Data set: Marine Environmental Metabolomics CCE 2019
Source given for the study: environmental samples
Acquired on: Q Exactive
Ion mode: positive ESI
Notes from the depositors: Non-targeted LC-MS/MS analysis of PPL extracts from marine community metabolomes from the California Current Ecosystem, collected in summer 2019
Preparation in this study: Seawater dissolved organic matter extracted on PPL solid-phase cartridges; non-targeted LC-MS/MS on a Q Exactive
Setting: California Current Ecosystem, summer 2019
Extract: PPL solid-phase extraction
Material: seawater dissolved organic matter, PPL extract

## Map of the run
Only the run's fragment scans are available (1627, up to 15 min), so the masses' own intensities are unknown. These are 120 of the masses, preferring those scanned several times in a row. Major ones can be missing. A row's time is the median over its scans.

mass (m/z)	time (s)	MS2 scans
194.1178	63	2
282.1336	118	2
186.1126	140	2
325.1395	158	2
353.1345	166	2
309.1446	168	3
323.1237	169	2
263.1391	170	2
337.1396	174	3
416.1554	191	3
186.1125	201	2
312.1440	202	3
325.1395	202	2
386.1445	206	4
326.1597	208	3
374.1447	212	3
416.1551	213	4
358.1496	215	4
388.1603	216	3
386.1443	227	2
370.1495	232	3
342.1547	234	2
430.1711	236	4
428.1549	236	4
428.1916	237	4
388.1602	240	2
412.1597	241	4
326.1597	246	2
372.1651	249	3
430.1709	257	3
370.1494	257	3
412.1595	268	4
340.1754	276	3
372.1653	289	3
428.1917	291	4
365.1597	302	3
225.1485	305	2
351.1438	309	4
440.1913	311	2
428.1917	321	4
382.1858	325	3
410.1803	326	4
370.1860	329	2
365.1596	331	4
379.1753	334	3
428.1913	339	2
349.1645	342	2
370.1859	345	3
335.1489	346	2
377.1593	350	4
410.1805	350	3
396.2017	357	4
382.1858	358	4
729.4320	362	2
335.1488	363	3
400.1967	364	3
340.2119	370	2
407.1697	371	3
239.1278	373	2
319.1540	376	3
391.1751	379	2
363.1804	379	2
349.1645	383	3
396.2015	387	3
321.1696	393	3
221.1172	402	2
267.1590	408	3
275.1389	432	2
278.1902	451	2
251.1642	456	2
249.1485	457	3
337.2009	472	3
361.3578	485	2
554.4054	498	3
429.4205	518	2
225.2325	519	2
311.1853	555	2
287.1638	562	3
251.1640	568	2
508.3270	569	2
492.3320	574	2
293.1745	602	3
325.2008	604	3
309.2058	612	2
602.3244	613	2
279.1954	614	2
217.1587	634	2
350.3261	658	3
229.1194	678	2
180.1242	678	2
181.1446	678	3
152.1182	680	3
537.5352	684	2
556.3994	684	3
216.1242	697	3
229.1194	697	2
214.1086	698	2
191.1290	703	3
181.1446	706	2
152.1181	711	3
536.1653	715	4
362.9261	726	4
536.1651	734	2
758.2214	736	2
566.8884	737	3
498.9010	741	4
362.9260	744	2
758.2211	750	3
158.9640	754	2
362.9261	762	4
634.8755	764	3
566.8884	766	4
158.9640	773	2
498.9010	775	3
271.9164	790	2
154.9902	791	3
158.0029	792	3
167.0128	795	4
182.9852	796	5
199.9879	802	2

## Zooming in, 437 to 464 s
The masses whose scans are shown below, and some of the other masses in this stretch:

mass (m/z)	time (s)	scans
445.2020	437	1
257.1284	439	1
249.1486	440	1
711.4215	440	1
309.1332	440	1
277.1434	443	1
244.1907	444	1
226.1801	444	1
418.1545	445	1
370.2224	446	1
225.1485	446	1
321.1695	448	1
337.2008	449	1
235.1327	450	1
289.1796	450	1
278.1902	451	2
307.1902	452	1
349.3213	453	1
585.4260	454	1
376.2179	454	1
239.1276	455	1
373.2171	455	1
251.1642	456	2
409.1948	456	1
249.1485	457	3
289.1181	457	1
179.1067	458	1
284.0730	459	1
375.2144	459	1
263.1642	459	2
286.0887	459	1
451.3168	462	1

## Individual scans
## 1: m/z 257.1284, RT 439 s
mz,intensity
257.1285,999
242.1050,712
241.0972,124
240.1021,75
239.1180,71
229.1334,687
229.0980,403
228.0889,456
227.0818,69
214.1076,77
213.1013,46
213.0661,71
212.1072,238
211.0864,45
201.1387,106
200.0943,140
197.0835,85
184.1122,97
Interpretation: Fragments: 229.1334 C14H17N2O+, 229.0980 C13H13N2O2+. Composition C15H17N2O2+; not identified further.

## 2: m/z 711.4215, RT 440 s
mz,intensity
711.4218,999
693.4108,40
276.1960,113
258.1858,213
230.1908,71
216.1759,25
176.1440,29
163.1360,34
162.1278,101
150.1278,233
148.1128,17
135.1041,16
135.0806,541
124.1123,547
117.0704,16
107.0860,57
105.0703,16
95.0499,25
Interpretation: Fragments with one fitting formula: 162.1278 C11H16N+, 150.1278 C10H16N+, 135.0806 C9H11O+, 124.1123 C8H14N+, 107.0860 C8H11+. Candidate ion formulas, none certain: C40H59N2O9+ 0.49.

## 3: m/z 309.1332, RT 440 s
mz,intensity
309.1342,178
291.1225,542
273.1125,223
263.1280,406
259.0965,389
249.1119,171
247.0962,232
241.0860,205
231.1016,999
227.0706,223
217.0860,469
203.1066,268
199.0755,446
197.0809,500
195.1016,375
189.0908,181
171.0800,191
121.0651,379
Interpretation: Fragments: 263.1280 C15H19O4+, 259.0965 C15H15O4+, 231.1016 C14H15O3+, 217.0860 C13H13O3+, 199.0755 C13H11O2+, 197.0809 C10H13O4+. C16H21O6+; most likely C16H20O6 as [M+H]+. No structure assigned. Likely class: Prenol lipids.

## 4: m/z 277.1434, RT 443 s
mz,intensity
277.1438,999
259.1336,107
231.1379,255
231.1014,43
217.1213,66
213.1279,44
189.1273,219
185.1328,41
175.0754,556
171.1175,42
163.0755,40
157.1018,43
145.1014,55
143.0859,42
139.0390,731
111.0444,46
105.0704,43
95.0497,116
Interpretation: Composition C16H21O4+; not identified further.

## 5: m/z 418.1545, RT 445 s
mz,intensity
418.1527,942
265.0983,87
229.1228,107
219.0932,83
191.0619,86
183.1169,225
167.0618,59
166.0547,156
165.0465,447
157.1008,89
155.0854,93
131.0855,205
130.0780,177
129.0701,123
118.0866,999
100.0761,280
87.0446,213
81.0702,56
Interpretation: Fragments with one fitting formula: 131.0855 C10H11+, 129.0701 C10H9+, 118.0866 C5H12NO2+, 100.0761 C5H10NO+, 87.0446 C4H7O2+.

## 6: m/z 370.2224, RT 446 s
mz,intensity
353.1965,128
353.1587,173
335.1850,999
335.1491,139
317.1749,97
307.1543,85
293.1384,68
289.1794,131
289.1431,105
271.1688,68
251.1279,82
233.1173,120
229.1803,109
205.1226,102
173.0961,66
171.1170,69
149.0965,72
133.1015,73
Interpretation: Precursor loses NH3 to 353.1965. Fragment formulas: 353.1965 C19H29O6+, 229.1803 C13H25O3+. C19H32NO6+; most likely C19H28O6 as [M+NH4]+. No structure assigned.

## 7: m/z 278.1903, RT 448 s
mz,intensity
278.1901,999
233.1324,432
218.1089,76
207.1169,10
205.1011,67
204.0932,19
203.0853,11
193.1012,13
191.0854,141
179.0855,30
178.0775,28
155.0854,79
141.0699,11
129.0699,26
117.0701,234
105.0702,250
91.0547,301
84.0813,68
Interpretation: Composition C20H24N+; not identified further. Likely class: Dibenzocycloheptenes.

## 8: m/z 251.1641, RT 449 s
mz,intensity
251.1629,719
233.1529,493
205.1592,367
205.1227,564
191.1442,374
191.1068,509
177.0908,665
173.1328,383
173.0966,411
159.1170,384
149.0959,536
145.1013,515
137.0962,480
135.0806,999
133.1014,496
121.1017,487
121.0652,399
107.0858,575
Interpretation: C15H23O3+; most likely C15H22O3 as [M+H]+. No structure assigned.

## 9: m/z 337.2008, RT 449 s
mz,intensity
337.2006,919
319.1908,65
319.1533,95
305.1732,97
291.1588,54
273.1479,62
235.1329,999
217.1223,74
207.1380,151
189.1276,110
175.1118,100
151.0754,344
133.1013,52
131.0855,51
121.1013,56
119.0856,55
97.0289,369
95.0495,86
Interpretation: Peaks explained: 235.1329 C14H19O3+, 207.1380 C13H19O2+, 189.1276 C13H17O+, 175.1118 C12H15O+, 151.0754 C9H11O2+, 97.0289 C5H5O2+. Composition C19H29O5+; not identified further.

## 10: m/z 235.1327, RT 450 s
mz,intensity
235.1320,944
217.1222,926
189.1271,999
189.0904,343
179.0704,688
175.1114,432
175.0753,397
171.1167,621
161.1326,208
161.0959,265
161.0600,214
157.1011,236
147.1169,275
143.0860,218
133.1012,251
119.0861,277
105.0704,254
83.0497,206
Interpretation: Precursor loses H2O to 217.1222, CH2O2 to 189.1271, C4H8 to 179.0704, CH2O2 + H2O to 171.1167. Fragments with one fitting formula: 157.1011 C12H13+, 147.1169 C11H15+, 133.1012 C10H13+, 119.0861 C9H11+, 105.0704 C8H9+.

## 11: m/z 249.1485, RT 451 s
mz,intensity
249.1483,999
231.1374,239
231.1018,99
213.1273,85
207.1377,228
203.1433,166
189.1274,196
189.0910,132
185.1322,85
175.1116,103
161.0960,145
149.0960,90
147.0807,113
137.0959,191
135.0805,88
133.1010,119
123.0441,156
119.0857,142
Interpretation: Precursor loses C2H2O to 207.1377, CH2O2 to 203.1433, C2H4O2 to 189.1274, CH2O2 + H2O to 185.1322. Composition C15H21O3+; not identified further.
Structure candidates for C15H20O3 [M+H]+, most likely first:
CC1=C2C(=O)C3(CCC(C)C2CC1=O)OC3(C)C: 0.06
Glechomafuran, Cc1coc2c1CC1OC1(C)CCC1OC1(C)C2: 0.04
other: 0.90

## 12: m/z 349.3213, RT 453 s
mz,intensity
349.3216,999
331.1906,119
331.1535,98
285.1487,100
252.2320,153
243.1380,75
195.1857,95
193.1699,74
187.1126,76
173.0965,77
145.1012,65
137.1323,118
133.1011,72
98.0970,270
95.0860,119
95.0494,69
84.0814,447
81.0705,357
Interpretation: Candidate ion formulas, none certain: C22H41N2O+ 0.51. If right, neutral C22H40N2O, [M+H]+. Under C22H41N2O+: assigned product ions: 84.0814 C5H10N+, 81.0705 C6H9+.

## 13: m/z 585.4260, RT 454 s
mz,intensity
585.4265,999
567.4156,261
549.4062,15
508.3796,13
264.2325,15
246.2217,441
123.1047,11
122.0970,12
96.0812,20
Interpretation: Composition C35H57N2O5+; not identified further.

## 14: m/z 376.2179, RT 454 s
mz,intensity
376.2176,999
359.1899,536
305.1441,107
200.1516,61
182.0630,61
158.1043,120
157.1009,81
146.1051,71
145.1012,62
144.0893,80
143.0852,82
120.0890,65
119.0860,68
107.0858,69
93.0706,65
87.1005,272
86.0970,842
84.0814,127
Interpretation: Fragments with one fitting formula: 119.0860 C9H11+, 107.0858 C8H11+, 93.0706 C7H9+, 86.0970 C5H12N+, 84.0814 C5H10N+. Often a marker: 86.0970 (leucine or isoleucine immonium), 84.0814 (lysine or pipecolate immonium); isomers are possible.

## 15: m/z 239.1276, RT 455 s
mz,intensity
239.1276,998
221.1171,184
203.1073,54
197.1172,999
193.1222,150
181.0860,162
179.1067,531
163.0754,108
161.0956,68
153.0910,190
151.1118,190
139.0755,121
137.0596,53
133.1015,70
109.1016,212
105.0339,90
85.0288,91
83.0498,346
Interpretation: Assigned product ions: 197.1172 C11H17O3+, 179.1067 C11H15O2+, 83.0498 C5H7O+. C13H19O4+; most likely C13H18O4 as [M+H]+. No structure assigned.

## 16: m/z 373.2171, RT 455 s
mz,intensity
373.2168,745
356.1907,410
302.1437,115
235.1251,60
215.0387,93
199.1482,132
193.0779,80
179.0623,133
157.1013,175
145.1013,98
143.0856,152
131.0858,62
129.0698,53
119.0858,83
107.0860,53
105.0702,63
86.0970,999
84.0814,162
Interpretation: Precursor loses NH3 to 356.1907. Fragments with one fitting formula: 157.1013 C12H13+, 145.1013 C11H13+, 143.0856 C11H11+, 86.0970 C5H12N+, 84.0814 C5H10N+. Often a marker: 86.0970 (leucine or isoleucine immonium), 84.0814 (lysine or pipecolate immonium); isomers are possible.

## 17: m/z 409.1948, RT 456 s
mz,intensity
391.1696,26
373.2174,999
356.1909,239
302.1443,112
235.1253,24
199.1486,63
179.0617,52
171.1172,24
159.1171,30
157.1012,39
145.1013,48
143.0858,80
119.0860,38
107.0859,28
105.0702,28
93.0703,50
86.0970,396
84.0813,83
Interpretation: Fragments with one fitting formula: 143.0858 C11H11+, 86.0970 C5H12N+, 84.0813 C5H10N+. Often a marker: 86.0970 (leucine or isoleucine immonium); isomers are possible.

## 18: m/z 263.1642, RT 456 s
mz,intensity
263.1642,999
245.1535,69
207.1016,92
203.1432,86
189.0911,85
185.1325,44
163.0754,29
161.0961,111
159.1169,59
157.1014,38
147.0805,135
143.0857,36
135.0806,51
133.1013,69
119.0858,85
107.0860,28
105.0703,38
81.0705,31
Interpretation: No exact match. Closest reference: artemisinin, CC1CCC2C(C)C(=O)OC3OC4(C)CCC1C32OO4 ([M+H-H2O]+ 265.1434), shifted by -1.9793 (+CH2 -O). Ion formula C16H23O3+. The link is tentative.

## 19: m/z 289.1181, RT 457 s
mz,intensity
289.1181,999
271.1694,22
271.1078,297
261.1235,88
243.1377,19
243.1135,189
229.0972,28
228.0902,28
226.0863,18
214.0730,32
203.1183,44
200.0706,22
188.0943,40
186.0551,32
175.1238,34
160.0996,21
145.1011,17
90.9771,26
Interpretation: C15H17N2O4+; most likely C15H16N2O4 as [M+H]+. No structure assigned.

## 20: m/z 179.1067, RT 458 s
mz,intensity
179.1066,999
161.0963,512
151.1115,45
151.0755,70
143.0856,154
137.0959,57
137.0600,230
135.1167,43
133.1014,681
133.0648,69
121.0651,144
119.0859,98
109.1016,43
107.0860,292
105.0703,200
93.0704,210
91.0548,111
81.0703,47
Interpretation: Assigned ions: 161.0963 C11H13O+, 133.1014 C10H13+, 107.0860 C8H11+. Composition C11H15O2+; not identified further.

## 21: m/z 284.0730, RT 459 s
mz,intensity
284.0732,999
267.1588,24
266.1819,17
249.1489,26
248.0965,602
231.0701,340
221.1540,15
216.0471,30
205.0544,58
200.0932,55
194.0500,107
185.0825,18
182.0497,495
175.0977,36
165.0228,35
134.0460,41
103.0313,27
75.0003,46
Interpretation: Precursor loses HCl to 248.0965. C11H15ClN5S+; most likely C11H14ClN5S as [M+H]+. No structure assigned.

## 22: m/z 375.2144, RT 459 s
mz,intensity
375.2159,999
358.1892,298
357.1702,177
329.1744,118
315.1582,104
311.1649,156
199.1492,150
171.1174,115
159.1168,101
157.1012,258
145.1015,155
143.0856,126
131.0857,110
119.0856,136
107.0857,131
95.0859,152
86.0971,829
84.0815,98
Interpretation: Precursor loses NH3 to 358.1892, C2H6O to 329.1744. Fragments with one fitting formula: 157.1012 C12H13+, 145.1015 C11H13+, 119.0856 C9H11+, 95.0859 C7H11+, 86.0971 C5H12N+. Often a marker: 86.0971 (leucine or isoleucine immonium); isomers are possible.

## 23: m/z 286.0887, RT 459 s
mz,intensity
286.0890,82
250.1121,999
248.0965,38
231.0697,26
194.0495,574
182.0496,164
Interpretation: Precursor loses HCl to 250.1121. C11H17ClN5S+; most likely C11H16ClN5S as [M+H]+. No structure assigned.

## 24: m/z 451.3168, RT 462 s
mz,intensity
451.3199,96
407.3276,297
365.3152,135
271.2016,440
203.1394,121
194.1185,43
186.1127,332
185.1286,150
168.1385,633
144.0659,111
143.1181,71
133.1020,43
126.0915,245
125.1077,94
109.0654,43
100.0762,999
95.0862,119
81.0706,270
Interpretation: Assigned product ions: 271.2016 C14H27N2O3+, 186.1127 C9H16NO3+, 168.1385 C10H18NO+, 100.0762 C5H10NO+. C25H43N2O5+; most likely C25H42N2O5 as [M+H]+. No structure assigned.

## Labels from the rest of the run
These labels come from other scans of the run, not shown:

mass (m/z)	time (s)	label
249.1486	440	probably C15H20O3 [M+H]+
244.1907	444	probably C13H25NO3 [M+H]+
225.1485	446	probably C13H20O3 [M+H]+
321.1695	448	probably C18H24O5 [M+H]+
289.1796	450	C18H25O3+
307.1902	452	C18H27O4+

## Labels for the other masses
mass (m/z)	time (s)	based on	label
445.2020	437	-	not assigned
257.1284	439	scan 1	C15H17N2O2+
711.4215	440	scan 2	not assigned
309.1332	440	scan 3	probably C16H20O6 [M+H]+
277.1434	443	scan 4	C16H21O4+
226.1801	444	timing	probably [M+H-H2O]+ of the molecule that gives 244.1907 (C13H25NO3)
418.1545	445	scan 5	not assigned
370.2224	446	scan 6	probably C19H28O6 [M+NH4]+
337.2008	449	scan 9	C19H29O5+
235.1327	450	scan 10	not assigned
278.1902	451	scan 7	C20H24N+
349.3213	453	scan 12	not assigned
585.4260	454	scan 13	C35H57N2O5+
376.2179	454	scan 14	not assigned
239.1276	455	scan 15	probably C13H18O4 [M+H]+
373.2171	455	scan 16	not assigned
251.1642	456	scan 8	probably C15H22O3 [M+H]+
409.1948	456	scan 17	not assigned
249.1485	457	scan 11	C15H21O3+
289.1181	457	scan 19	probably C15H16N2O4 [M+H]+
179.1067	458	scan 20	C11H15O2+
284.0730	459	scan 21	probably C11H14ClN5S [M+H]+
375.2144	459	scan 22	not assigned
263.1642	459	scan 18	C16H23O3+
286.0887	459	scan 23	probably C11H16ClN5S [M+H]+
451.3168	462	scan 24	probably C25H42N2O5 [M+H]+

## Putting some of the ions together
- At 444 s, 2 masses probably come from one molecule, C13H25NO3: 244.1907 [M+H]+ and 226.1801 [M+H-H2O]+.